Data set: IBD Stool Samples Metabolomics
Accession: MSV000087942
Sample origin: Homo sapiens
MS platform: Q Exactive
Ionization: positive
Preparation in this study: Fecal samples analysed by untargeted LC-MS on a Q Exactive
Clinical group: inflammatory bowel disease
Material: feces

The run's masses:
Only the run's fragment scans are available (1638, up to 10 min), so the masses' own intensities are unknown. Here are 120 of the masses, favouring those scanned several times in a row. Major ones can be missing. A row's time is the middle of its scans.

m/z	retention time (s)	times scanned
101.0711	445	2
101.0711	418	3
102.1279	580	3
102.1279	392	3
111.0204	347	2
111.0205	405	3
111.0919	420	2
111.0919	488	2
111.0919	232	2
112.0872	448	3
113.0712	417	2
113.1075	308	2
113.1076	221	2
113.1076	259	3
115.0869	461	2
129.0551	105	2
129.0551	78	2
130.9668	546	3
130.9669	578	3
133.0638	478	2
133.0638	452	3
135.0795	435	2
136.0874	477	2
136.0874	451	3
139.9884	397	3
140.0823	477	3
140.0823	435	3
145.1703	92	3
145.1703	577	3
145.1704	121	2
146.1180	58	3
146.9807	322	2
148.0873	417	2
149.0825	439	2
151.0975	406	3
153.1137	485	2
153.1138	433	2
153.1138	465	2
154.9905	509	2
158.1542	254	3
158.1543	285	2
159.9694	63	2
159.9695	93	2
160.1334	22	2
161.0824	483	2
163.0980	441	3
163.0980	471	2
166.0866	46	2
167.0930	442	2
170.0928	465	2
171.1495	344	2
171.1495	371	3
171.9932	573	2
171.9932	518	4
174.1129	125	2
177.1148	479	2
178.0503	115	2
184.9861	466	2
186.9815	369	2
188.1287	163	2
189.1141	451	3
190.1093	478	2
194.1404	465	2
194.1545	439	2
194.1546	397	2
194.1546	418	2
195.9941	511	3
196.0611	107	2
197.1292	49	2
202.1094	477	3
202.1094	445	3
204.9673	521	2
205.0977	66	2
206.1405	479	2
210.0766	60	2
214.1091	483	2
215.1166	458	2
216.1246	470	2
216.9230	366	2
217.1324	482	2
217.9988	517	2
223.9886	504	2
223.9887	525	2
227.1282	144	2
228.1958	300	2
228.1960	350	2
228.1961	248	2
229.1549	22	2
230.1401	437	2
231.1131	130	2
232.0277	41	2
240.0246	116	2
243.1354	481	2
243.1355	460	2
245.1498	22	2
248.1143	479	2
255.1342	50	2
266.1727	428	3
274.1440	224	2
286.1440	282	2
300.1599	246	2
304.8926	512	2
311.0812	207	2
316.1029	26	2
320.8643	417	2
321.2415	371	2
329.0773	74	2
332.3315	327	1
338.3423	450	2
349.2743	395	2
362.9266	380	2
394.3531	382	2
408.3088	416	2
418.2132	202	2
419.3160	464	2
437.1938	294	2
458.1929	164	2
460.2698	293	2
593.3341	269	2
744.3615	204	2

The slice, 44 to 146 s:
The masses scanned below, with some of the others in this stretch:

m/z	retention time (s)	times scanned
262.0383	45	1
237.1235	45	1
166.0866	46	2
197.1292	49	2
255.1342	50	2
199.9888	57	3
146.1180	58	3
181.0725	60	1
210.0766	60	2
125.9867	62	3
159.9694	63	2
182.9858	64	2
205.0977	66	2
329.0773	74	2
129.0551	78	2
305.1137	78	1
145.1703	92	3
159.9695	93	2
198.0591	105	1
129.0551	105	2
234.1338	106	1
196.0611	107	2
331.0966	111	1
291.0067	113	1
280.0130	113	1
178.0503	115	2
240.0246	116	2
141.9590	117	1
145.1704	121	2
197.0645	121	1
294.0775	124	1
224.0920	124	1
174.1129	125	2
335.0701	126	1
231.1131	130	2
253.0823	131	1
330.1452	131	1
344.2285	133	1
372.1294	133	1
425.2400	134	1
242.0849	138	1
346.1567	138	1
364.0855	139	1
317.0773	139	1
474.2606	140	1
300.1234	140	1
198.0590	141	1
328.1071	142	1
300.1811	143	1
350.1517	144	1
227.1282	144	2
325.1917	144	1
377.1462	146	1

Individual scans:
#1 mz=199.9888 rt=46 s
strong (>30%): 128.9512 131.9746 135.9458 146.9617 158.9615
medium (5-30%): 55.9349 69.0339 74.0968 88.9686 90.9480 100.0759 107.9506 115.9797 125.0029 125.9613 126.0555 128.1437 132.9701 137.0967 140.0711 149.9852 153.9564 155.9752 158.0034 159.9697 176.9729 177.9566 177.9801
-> Likely inorganic or metal-containing ion. Confidence 0.80.

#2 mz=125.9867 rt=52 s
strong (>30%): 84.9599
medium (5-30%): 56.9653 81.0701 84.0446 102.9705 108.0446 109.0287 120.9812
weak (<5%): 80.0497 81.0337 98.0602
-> Probably not a sample metabolite as such: calcium adduct ion, CaC3H4NO2+. Confidence 0.65.

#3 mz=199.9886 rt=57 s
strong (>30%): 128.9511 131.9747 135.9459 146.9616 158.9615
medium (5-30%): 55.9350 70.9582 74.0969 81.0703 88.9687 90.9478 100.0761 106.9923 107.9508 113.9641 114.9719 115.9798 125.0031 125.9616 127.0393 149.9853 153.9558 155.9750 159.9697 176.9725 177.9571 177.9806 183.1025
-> Likely inorganic or metal-containing ion. Confidence 0.80.

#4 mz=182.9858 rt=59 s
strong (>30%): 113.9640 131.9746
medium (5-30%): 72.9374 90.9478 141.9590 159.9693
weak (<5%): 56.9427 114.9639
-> Likely inorganic or metal-containing ion. Confidence 0.80.

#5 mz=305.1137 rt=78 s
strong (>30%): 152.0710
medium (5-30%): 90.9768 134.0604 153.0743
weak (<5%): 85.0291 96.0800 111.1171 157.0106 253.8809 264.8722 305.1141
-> Tentative composition C15H17N2O5+. Confidence 0.61.
Annotated peaks: 134.0604 = C8H8NO+ | 152.0710 = C8H10NO2+ | 305.1141 = C15H17N2O5+ (precursor)
Possible structures for C15H16N2O5 [M+H]+ (probability): Cc1ncc(CO)c(CNc2cc(C(=O)O)ccc2O)c1O (in silico), p=10% | none of these, p=90%

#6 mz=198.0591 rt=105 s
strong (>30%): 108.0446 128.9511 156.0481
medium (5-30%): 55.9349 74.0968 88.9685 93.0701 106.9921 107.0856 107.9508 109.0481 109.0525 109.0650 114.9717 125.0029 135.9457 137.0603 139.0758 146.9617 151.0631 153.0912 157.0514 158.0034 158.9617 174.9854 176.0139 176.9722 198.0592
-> Tentative composition C9H12NO2S+. Confidence 0.89.
Annotated peaks: 88.9685 = C2HO2S+ | 93.0701 = C7H9+ | 107.0856 = C8H11+ (loss of CHNO2S) | 108.0446 = C6H6NO+ (loss of C3H6OS) | 109.0525 = C6H7NO+• | 109.0650 = C7H9O+ (loss of C2H3NOS) | 137.0603 = C8H9O2+ (loss of CH3NS) | 139.0758 = C8H11O2+ (loss of CHNS) | 156.0481 = C7H10NOS+ (loss of C2H2O) | 198.0592 = C9H12NO2S+ (precursor)

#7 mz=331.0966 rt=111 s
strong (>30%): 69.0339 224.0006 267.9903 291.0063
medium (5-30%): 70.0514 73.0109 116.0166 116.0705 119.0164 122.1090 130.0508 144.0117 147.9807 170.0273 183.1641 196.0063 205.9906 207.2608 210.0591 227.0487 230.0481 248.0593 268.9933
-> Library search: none. No confident formula. Small ions: 116.0705 C5H10NO2+, 69.0339 C4H5O+.

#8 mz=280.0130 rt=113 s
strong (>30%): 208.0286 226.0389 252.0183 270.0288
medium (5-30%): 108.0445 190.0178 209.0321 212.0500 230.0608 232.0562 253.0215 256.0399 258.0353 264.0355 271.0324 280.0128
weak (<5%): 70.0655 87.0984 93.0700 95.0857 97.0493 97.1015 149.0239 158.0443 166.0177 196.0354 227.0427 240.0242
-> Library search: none. No confident formula. Mass differences fit CO to 252.0183. Small ions: 108.0445 C6H6NO+.

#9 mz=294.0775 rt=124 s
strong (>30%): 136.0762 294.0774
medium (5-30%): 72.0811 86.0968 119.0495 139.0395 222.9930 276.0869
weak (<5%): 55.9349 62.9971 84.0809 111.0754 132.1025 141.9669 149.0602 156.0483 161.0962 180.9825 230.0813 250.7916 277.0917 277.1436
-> Tentative composition C12H17NNaO4S+. Another ion of the same compound would help confirm this. Confidence 0.51.
Annotated peaks: 72.0811 = C4H10N+ | 84.0809 = C5H10N+ | 86.0968 = C5H12N+ | 119.0495 = C8H7O+ | 136.0762 = C8H10NO+ | 139.0395 = C7H7O3+ | 294.0774 = C12H17NNaO4S+ (precursor)

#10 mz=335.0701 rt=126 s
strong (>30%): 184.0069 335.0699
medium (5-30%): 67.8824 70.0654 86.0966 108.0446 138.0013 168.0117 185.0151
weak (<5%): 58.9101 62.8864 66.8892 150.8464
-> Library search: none. Candidate ion formulas, none certain: C15H15N2O5S+, score 0.85. The first would be C15H14N2O5S as [M+H]+. If C15H15N2O5S+: fragments: 184.0069 C7H6NO3S+, 168.0117 C7H6NO2S+, 138.0013 C6H4NOS+, 108.0446 C6H6NO+, 70.0654 C4H8N+.

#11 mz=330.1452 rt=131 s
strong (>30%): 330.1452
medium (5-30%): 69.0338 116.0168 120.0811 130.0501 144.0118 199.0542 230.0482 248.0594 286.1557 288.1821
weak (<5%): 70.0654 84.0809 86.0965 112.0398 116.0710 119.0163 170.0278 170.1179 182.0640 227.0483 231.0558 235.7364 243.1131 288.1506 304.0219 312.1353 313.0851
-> Likely formula C17H19N3O4 ([M+H]+, ion C17H20N3O4+). A better scan would help confirm this. Confidence 0.87.
Annotated peaks: 69.0338 = C4H5O+ | 70.0654 = C4H8N+ | 84.0809 = C5H10N+ | 86.0965 = C5H12N+ | 112.0398 = C5H6NO2+ | 116.0710 = C5H10NO2+ | 120.0811 = C8H10N+ | 130.0501 = C5H8NO3+ | 170.1179 = C9H16NO2+ | 243.1131 = C14H15N2O2+ (loss of C3H5NO2) | 248.0594 = C15H8N2O2+• | 286.1557 = C16H20N3O2+ (loss of CO2) | 312.1353 = C17H18N3O3+ (loss of H2O) | 330.1452 = C17H20N3O4+ (precursor)
Possible structures for C17H19N3O4 [M+H]+ (probability): O=C(O)c1cn(C2CC2)c2cc(N3CCNCC3)c(O)cc2c1=O, p=11% | none of these, p=89%

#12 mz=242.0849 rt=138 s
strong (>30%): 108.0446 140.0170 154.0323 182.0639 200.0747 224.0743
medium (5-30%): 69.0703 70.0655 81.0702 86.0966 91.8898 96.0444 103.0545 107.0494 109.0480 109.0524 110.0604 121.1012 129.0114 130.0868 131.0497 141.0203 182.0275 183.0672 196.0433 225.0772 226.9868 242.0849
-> Likely formula C11H15NO3S ([M+H]+, ion C11H16NO3S+). Confidence 0.97.
Annotated peaks: 69.0703 = C5H9+ | 70.0655 = C4H8N+ | 81.0702 = C6H9+ | 86.0966 = C5H12N+ | 96.0444 = C5H6NO+ | 103.0545 = C8H7+ | 107.0494 = C7H7O+ | 108.0446 = C6H6NO+ | 110.0604 = C6H8NO+ | 121.1012 = C9H13+ | 130.0868 = C6H12NO2+ | 131.0497 = C9H7O+ | 140.0170 = C6H6NOS+ | 154.0323 = C7H8NOS+ (loss of C4H8O2) | 182.0275 = C8H8NO2S+ (loss of C3H8O) | 182.0639 = C9H12NOS+ (loss of C2H4O2) | 196.0433 = C9H10NO2S+ (loss of C2H6O) | 200.0747 = C9H14NO2S+ (loss of C2H2O) | 224.0743 = C11H14NO2S+ (loss of H2O) | 242.0849 = C11H16NO3S+ (precursor)
Possible structures for C11H15NO3S [M+H]+ (probability): CC(=O)Nc1ccc(O)c(SCCCO)c1 (in silico), p=18% | none of these, p=82%

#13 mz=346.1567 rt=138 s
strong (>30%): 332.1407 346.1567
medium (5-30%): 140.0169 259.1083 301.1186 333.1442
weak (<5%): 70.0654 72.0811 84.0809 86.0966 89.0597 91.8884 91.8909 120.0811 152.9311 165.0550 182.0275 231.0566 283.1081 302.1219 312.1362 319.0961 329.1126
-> [M+H]+ of C18H20FN3O3; best candidate, uncertain: COC(=O)c1cn(C2CC2)c2cc(N3CCNCC3)c(F)cc2c1=O. Confidence 0.64. Likely class: Quinolines and derivatives.
Annotated peaks: 86.0966 = C5H12N+ | 259.1083 = C14H15N2O3+ (loss of C4H6FN) | 332.1407 = C17H19FN3O3+ (loss of CH2) | 346.1567 = C18H21FN3O3+ (precursor)
Possible structures for C18H20FN3O3 [M+H]+ (probability): COC(=O)c1cn(C2CC2)c2cc(N3CCNCC3)c(F)cc2c1=O, p=64% | CCn1cc(C(=O)OC)c(=O)c2cc(F)c(N3C=CNC(C)C3)cc21, p=4% | none of these, p=32%

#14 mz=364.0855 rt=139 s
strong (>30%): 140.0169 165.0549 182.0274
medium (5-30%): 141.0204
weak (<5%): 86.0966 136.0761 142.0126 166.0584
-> Likely formula C17H17NO6S ([M+H]+, ion C17H18NO6S+). Confidence 0.96.
Annotated peaks: 86.0966 = C5H12N+ | 136.0761 = C8H10NO+ | 140.0169 = C6H6NOS+ | 165.0549 = C9H9O3+ | 182.0274 = C8H8NO2S+

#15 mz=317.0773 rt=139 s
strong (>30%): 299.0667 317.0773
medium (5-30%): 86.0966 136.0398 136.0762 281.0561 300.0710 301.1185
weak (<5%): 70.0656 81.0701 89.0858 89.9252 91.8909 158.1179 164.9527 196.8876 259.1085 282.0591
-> Likely formula C15H12N2O6 ([M+H]+, ion C15H13N2O6+). Confidence 0.95.
Annotated peaks: 136.0398 = C7H6NO2+ | 281.0561 = C15H9N2O4+ (loss of 2 H2O) | 299.0667 = C15H11N2O5+ (loss of H2O) | 317.0773 = C15H13N2O6+ (precursor)

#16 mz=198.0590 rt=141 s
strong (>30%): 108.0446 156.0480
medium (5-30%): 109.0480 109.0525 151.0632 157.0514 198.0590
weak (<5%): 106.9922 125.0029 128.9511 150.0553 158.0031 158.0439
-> Tentative composition C9H12NO2S+. Confidence 0.89.
Annotated peaks: 108.0446 = C6H6NO+ (loss of C3H6OS) | 109.0525 = C6H7NO+• | 150.0553 = C8H8NO2+ (loss of CH4S) | 156.0480 = C7H10NOS+ (loss of C2H2O) | 198.0590 = C9H12NO2S+ (precursor)

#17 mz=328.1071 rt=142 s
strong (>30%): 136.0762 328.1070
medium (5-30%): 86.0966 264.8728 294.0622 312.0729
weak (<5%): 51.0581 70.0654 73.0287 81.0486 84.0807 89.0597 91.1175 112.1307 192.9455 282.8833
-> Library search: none. No confident formula. Small ions: 136.0762 C8H10NO+, 89.0597 C4H9O2+, 86.0966 C5H12N+, 84.0807 C5H10N+, 73.0287 C3H5O2+, 70.0654 C4H8N+. Commonly read as 136.0762 (tyrosine immonium), 86.0966 (leucine or isoleucine immonium), though other structures fit.

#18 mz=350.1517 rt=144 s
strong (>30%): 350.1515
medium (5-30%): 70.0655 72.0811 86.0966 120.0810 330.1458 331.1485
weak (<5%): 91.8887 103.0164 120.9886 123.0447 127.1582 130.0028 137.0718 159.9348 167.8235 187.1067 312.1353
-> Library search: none. No confident formula. Mass differences fit HF to 330.1458. Small ions: 137.0718 C7H9N2O+, 123.0447 C7H7O2+, 120.0810 C8H10N+, 86.0966 C5H12N+, 72.0811 C4H10N+, 70.0655 C4H8N+. Commonly read as 120.0810 (phenylalanine immonium), 86.0966 (leucine or isoleucine immonium), 70.0655 (proline immonium), though other structures fit.

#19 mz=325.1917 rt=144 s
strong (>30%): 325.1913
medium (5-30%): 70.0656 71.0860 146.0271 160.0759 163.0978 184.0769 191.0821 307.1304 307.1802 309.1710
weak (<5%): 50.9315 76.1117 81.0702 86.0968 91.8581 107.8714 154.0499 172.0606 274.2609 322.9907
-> Tentative composition C20H25N2O2+. A better scan would help confirm this.

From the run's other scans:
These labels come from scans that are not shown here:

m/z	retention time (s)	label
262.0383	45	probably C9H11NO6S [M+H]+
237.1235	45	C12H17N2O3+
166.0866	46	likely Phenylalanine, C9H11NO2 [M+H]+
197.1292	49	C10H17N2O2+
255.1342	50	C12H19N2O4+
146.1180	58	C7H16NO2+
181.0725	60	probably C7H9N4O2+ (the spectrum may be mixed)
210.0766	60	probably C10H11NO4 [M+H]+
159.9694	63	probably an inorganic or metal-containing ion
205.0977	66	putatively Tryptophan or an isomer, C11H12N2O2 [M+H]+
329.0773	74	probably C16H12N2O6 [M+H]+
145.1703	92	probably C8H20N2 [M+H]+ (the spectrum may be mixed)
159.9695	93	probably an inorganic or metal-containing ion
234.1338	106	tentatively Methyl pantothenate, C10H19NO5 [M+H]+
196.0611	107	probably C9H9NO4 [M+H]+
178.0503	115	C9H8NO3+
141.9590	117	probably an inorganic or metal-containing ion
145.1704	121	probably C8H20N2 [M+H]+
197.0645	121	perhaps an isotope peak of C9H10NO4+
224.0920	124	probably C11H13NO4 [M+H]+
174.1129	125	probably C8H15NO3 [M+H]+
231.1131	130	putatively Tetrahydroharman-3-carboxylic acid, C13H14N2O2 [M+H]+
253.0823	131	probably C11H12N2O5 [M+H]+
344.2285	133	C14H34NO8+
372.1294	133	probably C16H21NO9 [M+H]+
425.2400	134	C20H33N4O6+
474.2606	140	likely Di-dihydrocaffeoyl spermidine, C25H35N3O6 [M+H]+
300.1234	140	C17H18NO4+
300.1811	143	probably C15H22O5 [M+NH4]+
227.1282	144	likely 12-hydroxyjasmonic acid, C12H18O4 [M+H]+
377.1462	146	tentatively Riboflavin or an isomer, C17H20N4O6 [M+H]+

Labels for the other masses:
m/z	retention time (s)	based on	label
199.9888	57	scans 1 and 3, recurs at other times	probably an inorganic or metal-containing ion (perhaps background, or a peak's tail)
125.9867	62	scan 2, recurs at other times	probably a calcium adduct ion (perhaps background, or a peak's tail)
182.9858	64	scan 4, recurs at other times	probably an inorganic or metal-containing ion (perhaps background, or a peak's tail)
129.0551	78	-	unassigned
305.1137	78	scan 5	tentatively C15H17N2O5+
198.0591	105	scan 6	tentatively C9H12NO2S+
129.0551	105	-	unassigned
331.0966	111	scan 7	unassigned
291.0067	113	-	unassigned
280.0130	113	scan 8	unassigned
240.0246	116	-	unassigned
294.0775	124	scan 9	tentatively C12H17NNaO4S+
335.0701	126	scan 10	unassigned
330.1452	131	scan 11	probably C17H19N3O4 [M+H]+
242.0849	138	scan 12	probably C11H15NO3S [M+H]+
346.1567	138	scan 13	tentatively COC(=O)c1cn(C2CC2)c2cc(N3CCNCC3)c(F)cc2c1=O, C18H20FN3O3 [M+H]+
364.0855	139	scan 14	probably C17H17NO6S [M+H]+
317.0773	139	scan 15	probably C15H12N2O6 [M+H]+
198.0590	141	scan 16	tentatively C9H12NO2S+
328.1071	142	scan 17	unassigned
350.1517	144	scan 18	unassigned
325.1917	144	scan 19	tentatively C20H25N2O2+